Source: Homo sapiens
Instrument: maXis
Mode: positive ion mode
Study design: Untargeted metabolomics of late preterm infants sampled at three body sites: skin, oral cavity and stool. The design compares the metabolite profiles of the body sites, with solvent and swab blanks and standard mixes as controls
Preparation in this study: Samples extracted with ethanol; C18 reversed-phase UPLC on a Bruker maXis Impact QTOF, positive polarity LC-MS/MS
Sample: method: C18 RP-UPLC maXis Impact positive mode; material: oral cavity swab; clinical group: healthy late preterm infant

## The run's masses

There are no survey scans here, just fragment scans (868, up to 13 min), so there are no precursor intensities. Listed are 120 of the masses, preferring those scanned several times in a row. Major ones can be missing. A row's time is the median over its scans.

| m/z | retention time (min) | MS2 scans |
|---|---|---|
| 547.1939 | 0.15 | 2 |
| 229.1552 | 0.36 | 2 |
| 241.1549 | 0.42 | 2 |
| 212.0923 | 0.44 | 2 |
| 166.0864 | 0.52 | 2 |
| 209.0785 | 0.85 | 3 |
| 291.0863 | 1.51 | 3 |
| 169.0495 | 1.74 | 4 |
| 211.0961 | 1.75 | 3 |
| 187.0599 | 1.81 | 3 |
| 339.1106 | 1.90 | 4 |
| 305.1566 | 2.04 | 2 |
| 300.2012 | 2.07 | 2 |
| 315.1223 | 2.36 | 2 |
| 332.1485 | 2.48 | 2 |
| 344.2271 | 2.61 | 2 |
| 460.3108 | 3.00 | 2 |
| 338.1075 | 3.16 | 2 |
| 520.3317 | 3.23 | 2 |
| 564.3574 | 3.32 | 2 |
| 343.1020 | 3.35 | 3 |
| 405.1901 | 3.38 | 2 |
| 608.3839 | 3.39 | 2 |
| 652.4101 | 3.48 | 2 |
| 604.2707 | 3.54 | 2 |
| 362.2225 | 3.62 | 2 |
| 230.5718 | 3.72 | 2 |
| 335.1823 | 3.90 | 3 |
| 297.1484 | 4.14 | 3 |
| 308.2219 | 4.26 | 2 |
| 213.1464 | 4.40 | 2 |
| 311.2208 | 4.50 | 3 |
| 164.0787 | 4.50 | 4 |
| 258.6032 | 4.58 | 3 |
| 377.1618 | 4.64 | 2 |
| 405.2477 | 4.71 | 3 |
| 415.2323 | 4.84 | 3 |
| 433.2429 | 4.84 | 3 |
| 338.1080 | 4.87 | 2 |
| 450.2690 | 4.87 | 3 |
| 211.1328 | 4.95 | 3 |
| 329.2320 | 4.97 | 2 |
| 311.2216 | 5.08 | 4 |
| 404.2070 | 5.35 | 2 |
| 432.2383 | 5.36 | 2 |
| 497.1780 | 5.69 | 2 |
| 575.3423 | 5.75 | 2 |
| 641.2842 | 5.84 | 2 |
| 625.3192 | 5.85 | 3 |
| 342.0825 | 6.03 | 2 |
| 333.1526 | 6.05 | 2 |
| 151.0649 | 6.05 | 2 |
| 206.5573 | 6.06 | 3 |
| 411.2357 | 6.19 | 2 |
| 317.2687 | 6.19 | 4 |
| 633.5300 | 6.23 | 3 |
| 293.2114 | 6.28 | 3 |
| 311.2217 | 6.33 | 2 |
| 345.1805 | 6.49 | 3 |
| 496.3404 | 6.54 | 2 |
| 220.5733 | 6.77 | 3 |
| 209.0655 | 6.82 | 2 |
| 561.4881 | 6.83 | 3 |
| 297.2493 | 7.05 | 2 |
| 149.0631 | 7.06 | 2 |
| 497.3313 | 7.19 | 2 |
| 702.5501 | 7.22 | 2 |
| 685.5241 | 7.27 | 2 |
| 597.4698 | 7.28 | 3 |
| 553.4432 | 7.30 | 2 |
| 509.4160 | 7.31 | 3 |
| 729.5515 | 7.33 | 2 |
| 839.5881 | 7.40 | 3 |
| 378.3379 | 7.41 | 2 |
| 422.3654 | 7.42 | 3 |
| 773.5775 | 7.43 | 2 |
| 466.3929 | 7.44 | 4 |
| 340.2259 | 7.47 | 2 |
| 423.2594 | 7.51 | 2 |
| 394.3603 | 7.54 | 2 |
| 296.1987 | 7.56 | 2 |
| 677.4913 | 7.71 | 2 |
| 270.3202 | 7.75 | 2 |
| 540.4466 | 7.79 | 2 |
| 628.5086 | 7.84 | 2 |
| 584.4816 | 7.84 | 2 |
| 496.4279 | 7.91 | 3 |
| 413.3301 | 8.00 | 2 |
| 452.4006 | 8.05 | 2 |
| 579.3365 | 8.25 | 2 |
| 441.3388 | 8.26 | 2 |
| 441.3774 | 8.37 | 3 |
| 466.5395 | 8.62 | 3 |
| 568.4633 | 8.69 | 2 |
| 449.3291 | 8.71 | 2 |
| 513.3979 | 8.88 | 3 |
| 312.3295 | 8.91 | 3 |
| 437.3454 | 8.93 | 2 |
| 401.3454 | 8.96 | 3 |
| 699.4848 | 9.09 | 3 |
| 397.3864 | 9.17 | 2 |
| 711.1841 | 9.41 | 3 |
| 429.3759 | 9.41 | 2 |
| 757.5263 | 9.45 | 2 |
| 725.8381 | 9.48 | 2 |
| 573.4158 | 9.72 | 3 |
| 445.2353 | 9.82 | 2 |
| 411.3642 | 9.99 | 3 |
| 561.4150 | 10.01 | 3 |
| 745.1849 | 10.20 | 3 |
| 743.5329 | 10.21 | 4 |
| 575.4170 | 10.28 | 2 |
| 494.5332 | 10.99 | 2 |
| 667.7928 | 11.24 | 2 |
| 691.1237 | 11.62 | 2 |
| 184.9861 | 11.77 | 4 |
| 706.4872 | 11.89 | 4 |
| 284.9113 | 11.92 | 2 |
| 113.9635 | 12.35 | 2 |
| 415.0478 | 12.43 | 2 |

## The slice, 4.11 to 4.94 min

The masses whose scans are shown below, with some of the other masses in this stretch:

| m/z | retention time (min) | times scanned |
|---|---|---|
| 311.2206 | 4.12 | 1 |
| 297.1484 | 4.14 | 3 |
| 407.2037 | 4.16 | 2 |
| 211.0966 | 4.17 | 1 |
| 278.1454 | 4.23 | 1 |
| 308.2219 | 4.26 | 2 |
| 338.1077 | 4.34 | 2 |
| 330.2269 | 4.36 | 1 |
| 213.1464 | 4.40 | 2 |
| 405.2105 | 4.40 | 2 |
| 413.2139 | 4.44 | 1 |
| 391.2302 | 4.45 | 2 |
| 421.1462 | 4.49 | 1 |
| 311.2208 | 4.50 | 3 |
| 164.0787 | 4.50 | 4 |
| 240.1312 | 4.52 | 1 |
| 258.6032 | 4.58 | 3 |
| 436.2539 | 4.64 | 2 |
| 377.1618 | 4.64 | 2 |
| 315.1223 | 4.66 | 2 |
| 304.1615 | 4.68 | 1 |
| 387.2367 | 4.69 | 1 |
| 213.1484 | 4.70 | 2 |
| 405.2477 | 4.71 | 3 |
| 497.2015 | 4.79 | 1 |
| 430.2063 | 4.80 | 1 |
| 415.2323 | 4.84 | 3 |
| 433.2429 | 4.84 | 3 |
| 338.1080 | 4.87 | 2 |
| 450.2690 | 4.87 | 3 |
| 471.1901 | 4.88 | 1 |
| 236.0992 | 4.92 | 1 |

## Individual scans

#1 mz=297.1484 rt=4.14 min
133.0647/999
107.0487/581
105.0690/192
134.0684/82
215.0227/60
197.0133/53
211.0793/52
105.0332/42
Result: Ion formula C19H21O3+; adduct and structure open. Likely class: Diarylheptanoids.

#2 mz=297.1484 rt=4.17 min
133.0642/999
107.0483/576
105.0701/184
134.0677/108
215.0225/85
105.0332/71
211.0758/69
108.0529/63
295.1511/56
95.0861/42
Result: Ion formula C19H21O3+; adduct and structure open.

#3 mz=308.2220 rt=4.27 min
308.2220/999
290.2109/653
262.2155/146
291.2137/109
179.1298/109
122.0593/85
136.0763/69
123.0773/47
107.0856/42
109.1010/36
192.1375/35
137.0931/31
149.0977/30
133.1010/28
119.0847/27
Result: C18H30NO3+; most likely C18H29NO3 as [M+H]+. No structure assigned.

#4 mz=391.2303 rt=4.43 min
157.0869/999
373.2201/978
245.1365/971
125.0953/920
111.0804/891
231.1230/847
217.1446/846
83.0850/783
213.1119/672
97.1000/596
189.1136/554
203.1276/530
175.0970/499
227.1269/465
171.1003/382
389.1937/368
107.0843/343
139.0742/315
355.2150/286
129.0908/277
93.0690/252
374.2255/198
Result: Neutral losses: H2O to 373.2201. Ion formula probably C19H35O8+.

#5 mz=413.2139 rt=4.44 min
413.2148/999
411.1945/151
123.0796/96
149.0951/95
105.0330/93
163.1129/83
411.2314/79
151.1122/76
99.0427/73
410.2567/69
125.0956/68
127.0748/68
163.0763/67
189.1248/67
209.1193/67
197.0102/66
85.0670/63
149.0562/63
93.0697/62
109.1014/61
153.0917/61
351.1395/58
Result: By mass alone: 163.1129 C11H15O+, 109.1014 C8H13+, 93.0697 C7H9+. Formula: undetermined. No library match.

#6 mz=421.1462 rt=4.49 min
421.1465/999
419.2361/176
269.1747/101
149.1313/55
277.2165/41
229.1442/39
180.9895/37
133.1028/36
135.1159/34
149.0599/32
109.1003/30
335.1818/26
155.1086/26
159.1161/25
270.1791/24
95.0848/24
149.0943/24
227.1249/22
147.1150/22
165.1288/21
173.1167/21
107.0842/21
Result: Ion formula probably C19H26NaO9+. This scan alone may not settle the call.

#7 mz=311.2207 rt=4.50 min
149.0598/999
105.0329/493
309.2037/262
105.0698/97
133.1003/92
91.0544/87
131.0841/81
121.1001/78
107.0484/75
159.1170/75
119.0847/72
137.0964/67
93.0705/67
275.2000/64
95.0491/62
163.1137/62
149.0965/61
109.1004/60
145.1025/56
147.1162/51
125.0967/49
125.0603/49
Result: Ion formula probably C18H31O4+.

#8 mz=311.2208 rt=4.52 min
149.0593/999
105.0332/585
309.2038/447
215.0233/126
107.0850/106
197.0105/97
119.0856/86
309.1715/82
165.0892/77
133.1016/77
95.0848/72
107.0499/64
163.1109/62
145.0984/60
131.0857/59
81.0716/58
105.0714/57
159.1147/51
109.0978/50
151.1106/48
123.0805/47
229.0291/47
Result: Ion formula C18H31O4+; adduct and structure open.

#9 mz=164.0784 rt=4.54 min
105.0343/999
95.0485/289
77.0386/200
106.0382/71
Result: Ion formula C10H11O2+; adduct and structure open. What was isolated is the M+1 isotope of that ion.

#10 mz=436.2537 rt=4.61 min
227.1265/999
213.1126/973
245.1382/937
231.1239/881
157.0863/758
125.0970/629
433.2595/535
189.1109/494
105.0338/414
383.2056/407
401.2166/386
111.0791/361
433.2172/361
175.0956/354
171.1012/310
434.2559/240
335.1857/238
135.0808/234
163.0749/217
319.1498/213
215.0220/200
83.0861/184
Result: Neutral losses: H2O + NH3 to 401.2166. Ion formula probably C20H38NO9+.

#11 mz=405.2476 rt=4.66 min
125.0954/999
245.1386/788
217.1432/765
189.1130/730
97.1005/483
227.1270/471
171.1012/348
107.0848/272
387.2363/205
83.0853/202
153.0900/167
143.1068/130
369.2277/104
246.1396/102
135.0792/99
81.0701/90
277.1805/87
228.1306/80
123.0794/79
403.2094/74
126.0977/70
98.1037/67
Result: Neutral losses: H2O to 387.2363, 2 H2O to 369.2277. Ion formula probably C20H37O8+.

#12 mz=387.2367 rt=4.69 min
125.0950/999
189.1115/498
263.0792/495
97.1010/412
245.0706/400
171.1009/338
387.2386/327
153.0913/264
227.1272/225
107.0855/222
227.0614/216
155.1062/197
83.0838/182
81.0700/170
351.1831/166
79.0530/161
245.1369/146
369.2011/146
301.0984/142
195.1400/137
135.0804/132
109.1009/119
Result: Ion formula C20H35O7+; adduct and structure open.

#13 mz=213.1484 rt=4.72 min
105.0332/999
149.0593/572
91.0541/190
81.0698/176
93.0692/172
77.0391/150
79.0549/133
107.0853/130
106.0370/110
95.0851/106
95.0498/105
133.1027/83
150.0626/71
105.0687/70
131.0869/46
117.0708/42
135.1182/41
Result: Ion formula C12H21O3+; adduct and structure open.

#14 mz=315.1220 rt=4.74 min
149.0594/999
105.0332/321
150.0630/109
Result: Tentatively Diethylene glycol dibenzoate, O=C(OCCOCCOC(=O)c1ccccc1)c1ccccc1 (C18H18O5, [M+H]+).
Possible structures for C18H18O5 [M+H]+ (probability):
  Diethylene glycol dibenzoate, O=C(OCCOCCOC(=O)c1ccccc1)c1ccccc1, p=0.56
  none of these, p=0.44

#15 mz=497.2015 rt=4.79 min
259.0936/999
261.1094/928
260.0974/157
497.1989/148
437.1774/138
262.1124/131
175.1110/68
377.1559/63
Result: Neutral losses: C2H4O2 to 437.1774. Ion formula probably C22H34NaO11+. This scan alone may not settle the call.

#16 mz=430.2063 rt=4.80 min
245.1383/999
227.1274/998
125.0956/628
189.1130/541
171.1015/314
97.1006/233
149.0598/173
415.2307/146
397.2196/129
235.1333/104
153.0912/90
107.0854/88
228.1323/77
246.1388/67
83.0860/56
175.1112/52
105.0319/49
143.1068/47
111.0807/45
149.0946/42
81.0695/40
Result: Neutral losses: C8H13NO5 to 227.1274. C20H32NO9+; most likely C20H28O9 as [M+NH4]+. No structure assigned. Likely class: Benzene and substituted derivatives. This scan alone may not settle the call.

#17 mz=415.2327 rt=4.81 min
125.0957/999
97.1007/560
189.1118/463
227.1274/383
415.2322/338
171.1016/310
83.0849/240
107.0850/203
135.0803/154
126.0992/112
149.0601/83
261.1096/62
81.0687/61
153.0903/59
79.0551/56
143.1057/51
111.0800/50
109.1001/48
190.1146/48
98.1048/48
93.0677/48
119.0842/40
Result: Ion formula C21H35O8+; adduct and structure open.

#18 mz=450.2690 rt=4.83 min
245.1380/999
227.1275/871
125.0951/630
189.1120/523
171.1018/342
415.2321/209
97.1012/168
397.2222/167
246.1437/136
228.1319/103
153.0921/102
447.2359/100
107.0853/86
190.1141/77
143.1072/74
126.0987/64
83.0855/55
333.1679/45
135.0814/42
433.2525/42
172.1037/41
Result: Ion formula probably C21H40NO9+.

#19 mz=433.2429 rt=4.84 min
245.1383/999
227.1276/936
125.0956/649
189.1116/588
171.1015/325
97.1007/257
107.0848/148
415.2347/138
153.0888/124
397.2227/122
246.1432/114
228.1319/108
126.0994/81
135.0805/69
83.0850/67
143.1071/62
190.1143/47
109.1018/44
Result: Ion formula probably C21H37O9+.

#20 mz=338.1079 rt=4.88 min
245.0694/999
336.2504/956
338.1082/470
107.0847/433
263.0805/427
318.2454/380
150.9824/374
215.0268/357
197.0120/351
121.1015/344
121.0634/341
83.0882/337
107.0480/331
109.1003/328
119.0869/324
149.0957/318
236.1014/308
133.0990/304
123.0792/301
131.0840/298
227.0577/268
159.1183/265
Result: Ion formula probably C18H18NaO5+. What was isolated is the M+1 isotope of that ion.

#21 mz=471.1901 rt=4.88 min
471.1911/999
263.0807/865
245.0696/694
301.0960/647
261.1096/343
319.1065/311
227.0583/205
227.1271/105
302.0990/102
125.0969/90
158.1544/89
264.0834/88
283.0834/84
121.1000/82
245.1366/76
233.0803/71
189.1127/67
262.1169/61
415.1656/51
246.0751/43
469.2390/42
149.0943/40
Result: By mass alone: 125.0969 C8H13O+. Candidate ion formulas, none certain: C21H32N2O8P+ 0.25. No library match.

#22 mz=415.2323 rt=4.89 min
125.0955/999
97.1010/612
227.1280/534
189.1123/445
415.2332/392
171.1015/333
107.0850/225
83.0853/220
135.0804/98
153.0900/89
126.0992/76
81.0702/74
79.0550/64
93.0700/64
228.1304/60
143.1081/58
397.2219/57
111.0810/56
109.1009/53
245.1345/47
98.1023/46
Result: Ion formula C21H35O8+; adduct and structure open.

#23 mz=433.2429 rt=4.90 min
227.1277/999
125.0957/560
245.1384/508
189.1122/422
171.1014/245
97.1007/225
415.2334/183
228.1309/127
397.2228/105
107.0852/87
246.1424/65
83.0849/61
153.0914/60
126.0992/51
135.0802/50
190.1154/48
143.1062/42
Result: Ion formula probably C21H37O9+.

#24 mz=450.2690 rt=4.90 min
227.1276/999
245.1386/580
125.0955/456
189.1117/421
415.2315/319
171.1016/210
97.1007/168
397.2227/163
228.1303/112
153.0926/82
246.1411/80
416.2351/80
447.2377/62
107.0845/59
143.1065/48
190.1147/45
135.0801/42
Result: Ion formula probably C21H40NO9+.

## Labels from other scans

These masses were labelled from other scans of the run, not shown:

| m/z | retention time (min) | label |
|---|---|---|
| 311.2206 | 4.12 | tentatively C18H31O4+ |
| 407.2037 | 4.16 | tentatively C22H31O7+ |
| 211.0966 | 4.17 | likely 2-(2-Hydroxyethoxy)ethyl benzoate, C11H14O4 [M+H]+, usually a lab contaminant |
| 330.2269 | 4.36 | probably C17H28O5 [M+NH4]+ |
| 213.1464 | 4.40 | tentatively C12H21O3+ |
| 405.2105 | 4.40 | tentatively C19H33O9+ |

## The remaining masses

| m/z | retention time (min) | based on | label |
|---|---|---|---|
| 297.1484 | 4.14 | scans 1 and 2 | C19H21O3+ |
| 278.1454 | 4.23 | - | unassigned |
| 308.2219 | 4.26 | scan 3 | probably C18H29NO3 [M+H]+ |
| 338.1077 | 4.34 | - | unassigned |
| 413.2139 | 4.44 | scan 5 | unassigned |
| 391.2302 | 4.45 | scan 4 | tentatively C19H35O8+ |
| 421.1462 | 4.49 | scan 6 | tentatively C19H26NaO9+ |
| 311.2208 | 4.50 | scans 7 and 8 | tentatively C18H31O4+ |
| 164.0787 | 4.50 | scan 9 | perhaps an isotope peak of C10H11O2+ |
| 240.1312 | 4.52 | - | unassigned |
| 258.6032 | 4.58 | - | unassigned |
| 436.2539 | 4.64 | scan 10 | tentatively C20H38NO9+ |
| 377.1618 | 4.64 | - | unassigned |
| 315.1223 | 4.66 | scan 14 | tentatively Diethylene glycol dibenzoate, C18H18O5 [M+H]+, usually a lab contaminant |
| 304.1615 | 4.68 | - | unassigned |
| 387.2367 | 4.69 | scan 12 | C20H35O7+ |
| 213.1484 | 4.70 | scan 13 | C12H21O3+ |
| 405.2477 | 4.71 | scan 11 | tentatively C20H37O8+ |
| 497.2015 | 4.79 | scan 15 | tentatively C22H34NaO11+ |
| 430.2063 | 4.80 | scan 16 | probably C20H28O9 [M+NH4]+ |
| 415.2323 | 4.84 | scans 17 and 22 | C21H35O8+ |
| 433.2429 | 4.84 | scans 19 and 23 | tentatively C21H37O9+ |
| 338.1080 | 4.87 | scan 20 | perhaps an isotope peak of C18H18NaO5+ |
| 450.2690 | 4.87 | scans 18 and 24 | tentatively C21H40NO9+ |
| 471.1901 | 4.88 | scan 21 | unassigned |
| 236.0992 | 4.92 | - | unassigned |